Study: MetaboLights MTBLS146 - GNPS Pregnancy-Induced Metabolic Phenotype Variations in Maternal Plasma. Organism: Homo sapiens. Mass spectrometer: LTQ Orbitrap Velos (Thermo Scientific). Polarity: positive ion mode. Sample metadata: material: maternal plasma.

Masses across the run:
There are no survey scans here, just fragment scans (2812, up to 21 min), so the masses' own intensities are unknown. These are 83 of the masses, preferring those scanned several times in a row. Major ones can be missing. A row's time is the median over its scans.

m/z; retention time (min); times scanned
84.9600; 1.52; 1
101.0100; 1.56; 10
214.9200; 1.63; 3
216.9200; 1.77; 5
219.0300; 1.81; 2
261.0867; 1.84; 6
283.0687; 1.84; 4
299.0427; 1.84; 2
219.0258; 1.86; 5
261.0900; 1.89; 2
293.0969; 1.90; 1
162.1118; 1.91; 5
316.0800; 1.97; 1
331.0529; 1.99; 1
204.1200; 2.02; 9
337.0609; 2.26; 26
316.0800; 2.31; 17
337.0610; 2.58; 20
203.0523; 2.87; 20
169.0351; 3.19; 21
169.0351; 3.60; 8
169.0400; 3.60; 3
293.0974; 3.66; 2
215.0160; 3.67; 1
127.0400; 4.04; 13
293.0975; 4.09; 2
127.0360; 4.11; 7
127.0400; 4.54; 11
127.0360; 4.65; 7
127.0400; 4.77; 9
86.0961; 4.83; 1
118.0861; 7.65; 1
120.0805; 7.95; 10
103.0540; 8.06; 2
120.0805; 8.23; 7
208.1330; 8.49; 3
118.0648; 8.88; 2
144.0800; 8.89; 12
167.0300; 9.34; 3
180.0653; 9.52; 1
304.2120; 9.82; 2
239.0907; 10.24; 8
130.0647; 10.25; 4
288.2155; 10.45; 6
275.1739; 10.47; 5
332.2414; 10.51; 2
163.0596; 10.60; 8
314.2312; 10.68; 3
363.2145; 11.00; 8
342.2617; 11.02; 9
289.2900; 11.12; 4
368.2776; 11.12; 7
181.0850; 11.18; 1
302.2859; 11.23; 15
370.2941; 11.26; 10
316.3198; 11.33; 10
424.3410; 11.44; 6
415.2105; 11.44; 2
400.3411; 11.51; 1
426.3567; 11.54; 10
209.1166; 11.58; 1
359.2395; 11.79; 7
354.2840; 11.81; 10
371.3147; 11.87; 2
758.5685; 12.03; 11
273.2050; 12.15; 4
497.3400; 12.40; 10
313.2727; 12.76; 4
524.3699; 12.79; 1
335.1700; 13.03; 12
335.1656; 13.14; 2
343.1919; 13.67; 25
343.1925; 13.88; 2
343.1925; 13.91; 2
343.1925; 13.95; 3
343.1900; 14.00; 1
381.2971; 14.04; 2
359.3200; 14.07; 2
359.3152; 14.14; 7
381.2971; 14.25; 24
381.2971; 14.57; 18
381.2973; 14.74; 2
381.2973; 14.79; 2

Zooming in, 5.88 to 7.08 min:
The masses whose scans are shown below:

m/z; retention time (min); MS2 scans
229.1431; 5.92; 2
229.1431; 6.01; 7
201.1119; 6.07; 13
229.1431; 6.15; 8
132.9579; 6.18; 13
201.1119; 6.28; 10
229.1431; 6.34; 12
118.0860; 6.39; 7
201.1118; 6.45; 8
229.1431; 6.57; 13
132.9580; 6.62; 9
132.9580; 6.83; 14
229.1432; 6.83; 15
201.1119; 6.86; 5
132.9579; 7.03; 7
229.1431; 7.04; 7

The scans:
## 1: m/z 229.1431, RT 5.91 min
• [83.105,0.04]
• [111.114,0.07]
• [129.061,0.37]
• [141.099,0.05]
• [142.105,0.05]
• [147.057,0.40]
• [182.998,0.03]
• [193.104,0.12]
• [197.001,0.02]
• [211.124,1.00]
Ion formula C12H21O4+; adduct and structure open. A better scan would help confirm this. Much of the strong signal is not assigned to this ion.

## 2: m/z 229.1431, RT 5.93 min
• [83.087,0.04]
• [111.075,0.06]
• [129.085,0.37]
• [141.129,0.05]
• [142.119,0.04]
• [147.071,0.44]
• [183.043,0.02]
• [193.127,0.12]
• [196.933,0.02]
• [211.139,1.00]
Ion formula C12H21O4+; adduct and structure open. A better scan would help confirm this. Much of the strong signal is not assigned to this ion.

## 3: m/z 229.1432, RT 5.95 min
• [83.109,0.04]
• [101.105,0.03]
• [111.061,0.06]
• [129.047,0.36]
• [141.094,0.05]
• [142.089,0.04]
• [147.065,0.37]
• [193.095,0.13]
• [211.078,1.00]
Ion formula C12H21O4+; adduct and structure open. A better scan would help confirm this. Much of the strong signal is not assigned to this ion.

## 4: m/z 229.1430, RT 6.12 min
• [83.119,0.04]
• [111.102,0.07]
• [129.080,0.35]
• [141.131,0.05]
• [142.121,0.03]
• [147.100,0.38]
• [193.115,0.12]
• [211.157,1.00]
Ion formula C12H21O4+; adduct and structure open. A better scan would help confirm this. Much of the strong signal is not assigned to this ion.

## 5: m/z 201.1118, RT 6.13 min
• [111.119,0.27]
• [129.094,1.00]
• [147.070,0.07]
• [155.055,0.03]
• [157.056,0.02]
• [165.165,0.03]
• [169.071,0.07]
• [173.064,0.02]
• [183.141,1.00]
Tentative composition C10H17O4+. A better scan would help confirm this. Much of the strong signal is not assigned to this ion.

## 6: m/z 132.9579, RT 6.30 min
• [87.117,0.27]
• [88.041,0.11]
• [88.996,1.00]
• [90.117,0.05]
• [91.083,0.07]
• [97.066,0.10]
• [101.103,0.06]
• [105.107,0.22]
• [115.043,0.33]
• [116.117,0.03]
Likely inorganic or metal-containing ion. A better scan would help confirm this. Confidence 0.78.

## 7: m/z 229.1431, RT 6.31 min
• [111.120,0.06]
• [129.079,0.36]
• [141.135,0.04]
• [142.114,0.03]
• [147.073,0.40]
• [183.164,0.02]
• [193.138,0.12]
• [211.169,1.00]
Ion formula C12H21O4+; adduct and structure open. A better scan would help confirm this. Much of the strong signal is not assigned to this ion.

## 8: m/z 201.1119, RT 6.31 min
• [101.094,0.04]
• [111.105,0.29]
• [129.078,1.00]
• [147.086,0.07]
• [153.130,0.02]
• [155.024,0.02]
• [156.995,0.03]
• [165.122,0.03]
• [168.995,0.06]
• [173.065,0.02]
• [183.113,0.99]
Tentative composition C10H17O4+. A better scan would help confirm this. Much of the strong signal is not assigned to this ion.

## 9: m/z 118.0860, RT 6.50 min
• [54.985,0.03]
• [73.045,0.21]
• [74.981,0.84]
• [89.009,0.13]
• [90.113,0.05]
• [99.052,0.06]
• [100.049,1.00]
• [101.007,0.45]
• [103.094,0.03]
Tentative composition C5H12NO2+. Much of the strong signal is not assigned to this ion.

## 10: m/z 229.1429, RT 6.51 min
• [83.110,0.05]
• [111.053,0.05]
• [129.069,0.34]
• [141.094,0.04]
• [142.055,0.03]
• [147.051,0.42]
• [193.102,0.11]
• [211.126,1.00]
Tentative composition C12H21O4+. A better scan would help confirm this. Much of the strong signal is not assigned to this ion.

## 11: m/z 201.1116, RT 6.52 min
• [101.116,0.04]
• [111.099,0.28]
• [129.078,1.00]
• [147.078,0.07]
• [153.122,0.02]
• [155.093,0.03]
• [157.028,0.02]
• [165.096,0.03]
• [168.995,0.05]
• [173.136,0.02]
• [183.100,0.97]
Tentative composition C10H17O4+. A better scan would help confirm this. Much of the strong signal is not assigned to this ion.

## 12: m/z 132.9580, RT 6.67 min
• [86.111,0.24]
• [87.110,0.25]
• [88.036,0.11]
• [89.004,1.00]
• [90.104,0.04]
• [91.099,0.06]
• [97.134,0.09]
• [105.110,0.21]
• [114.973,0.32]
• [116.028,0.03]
Likely inorganic or metal-containing ion. A better scan would help confirm this. Confidence 0.72.

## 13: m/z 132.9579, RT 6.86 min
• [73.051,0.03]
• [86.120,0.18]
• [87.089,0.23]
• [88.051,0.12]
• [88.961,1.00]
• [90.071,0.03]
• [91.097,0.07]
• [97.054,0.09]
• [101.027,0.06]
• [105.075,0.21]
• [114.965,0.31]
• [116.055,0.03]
Likely inorganic or metal-containing ion. A better scan would help confirm this. Confidence 0.72.

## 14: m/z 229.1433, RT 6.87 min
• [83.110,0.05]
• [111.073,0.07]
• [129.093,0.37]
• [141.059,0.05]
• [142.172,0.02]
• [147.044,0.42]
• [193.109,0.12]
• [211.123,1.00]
Tentative composition C12H21O4+. A better scan would help confirm this. Much of the strong signal is not assigned to this ion.

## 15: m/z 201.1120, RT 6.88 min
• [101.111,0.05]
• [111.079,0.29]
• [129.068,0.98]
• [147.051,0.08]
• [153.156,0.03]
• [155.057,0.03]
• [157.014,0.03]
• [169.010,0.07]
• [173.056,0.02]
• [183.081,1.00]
Tentative composition C10H17O4+. A better scan would help confirm this. Much of the strong signal is not assigned to this ion.

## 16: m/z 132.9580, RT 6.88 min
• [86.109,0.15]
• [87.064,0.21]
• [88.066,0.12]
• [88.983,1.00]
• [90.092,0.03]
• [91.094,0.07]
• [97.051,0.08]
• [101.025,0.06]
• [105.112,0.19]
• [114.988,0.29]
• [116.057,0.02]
Likely inorganic or metal-containing ion. A better scan would help confirm this. Confidence 0.67.

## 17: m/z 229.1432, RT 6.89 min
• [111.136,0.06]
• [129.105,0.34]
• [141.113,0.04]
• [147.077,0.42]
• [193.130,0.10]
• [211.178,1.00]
Tentative composition C12H21O4+. A better scan would help confirm this. Much of the strong signal is not assigned to this ion.

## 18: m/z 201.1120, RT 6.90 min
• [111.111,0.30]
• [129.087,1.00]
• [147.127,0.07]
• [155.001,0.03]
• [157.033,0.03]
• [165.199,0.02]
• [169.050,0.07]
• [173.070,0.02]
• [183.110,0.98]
Tentative composition C10H17O4+. A better scan would help confirm this. Much of the strong signal is not assigned to this ion.

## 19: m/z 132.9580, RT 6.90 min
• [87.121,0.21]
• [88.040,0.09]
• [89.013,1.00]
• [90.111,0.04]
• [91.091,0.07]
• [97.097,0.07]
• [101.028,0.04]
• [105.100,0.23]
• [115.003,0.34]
Likely inorganic or metal-containing ion. A better scan would help confirm this. Confidence 0.68.

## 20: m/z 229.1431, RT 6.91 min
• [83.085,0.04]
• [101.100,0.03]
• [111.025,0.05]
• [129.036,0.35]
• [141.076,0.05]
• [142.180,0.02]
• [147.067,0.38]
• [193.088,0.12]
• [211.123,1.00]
Ion formula C12H21O4+; adduct and structure open. A better scan would help confirm this. Much of the strong signal is not assigned to this ion.

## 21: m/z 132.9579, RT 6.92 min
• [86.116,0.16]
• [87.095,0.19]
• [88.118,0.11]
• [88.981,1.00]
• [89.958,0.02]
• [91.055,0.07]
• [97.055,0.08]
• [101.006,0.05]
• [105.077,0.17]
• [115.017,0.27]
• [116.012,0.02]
Likely inorganic or metal-containing ion. A better scan would help confirm this. Confidence 0.76.

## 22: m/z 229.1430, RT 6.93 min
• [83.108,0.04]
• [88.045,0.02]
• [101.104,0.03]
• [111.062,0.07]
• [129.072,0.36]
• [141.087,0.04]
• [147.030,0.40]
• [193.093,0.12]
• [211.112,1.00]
Ion formula C12H21O4+; adduct and structure open. A better scan would help confirm this. Much of the strong signal is not assigned to this ion.

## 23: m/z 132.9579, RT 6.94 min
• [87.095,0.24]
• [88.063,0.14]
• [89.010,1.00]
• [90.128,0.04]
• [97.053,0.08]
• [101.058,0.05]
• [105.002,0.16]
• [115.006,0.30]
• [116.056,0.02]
Likely inorganic or metal-containing ion. A better scan would help confirm this. Confidence 0.75.

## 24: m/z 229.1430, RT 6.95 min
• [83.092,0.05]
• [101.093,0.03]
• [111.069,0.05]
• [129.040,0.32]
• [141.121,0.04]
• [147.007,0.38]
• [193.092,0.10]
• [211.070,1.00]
Tentative composition C12H21O4+. A better scan would help confirm this. Much of the strong signal is not assigned to this ion.

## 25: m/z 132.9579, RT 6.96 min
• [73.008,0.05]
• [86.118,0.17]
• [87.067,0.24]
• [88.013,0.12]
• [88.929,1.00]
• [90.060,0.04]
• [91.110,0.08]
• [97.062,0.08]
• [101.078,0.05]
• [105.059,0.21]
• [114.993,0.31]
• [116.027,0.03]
Likely inorganic or metal-containing ion. A better scan would help confirm this. Confidence 0.73.

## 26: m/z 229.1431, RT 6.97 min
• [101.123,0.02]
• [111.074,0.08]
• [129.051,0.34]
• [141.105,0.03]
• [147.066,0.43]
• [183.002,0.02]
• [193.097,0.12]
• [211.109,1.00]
Ion formula C12H21O4+; adduct and structure open. A better scan would help confirm this. Much of the strong signal is not assigned to this ion.

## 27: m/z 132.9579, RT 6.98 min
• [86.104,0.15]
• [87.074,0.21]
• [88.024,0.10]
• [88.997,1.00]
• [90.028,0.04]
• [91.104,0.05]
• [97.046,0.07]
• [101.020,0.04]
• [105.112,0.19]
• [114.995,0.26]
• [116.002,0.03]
Likely inorganic or metal-containing ion. A better scan would help confirm this. Confidence 0.70.

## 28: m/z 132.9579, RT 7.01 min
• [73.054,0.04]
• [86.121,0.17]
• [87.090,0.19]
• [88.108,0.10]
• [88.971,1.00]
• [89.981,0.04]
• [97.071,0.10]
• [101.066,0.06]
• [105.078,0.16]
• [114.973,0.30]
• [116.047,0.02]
Likely inorganic or metal-containing ion. A better scan would help confirm this. Confidence 0.59.

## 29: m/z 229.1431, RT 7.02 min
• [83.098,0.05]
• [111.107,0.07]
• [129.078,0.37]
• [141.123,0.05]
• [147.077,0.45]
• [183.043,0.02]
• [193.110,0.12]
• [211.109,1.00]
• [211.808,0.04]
Tentative composition C12H21O4+. A better scan would help confirm this. Much of the strong signal is not assigned to this ion.

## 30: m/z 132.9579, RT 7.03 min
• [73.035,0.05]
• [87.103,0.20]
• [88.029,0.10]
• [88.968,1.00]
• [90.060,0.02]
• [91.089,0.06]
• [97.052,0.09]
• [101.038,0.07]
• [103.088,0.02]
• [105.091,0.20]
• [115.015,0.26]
Likely inorganic or metal-containing ion. A better scan would help confirm this. Confidence 0.64.

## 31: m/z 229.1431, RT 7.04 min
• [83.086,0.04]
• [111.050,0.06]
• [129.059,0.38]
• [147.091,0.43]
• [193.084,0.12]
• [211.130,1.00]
Tentative composition C12H21O4+. A better scan would help confirm this.

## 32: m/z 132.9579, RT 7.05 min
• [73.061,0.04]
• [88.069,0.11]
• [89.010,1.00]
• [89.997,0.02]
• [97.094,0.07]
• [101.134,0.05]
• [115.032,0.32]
Likely inorganic or metal-containing ion. A better scan would help confirm this. Confidence 0.71.

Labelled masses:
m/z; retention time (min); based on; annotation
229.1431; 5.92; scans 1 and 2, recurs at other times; probably C12H21O4+ (the spectrum may be mixed) (perhaps background, or a peak's tail)
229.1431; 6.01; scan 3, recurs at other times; probably C12H21O4+ (the spectrum may be mixed) (perhaps background, or a peak's tail)
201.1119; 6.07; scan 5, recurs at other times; tentatively C10H17O4+ (the spectrum may be mixed) (perhaps background, or a peak's tail)
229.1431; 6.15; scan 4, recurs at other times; probably C12H21O4+ (the spectrum may be mixed) (perhaps background, or a peak's tail)
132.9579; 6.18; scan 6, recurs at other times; probably an inorganic or metal-containing ion (perhaps background, or a peak's tail)
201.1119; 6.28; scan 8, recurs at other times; tentatively C10H17O4+ (the spectrum may be mixed) (perhaps background, or a peak's tail)
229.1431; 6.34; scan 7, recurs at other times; probably C12H21O4+ (the spectrum may be mixed) (perhaps background, or a peak's tail)
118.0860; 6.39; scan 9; tentatively C5H12NO2+ (the spectrum may be mixed)
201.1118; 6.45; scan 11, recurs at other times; tentatively C10H17O4+ (the spectrum may be mixed) (perhaps background, or a peak's tail)
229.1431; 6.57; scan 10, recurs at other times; tentatively C12H21O4+ (the spectrum may be mixed) (perhaps background, or a peak's tail)
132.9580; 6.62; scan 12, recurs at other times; probably an inorganic or metal-containing ion (perhaps background, or a peak's tail)
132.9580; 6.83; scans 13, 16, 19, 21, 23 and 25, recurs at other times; probably an inorganic or metal-containing ion (perhaps background, or a peak's tail)
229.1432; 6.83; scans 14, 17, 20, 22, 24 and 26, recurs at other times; tentatively C12H21O4+ (the spectrum may be mixed) (perhaps background, or a peak's tail)
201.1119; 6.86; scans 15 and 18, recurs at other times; tentatively C10H17O4+ (the spectrum may be mixed) (perhaps background, or a peak's tail)
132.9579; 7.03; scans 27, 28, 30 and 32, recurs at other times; probably an inorganic or metal-containing ion (perhaps background, or a peak's tail)
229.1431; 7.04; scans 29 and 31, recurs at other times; tentatively C12H21O4+ (the spectrum may be mixed) (perhaps background, or a peak's tail)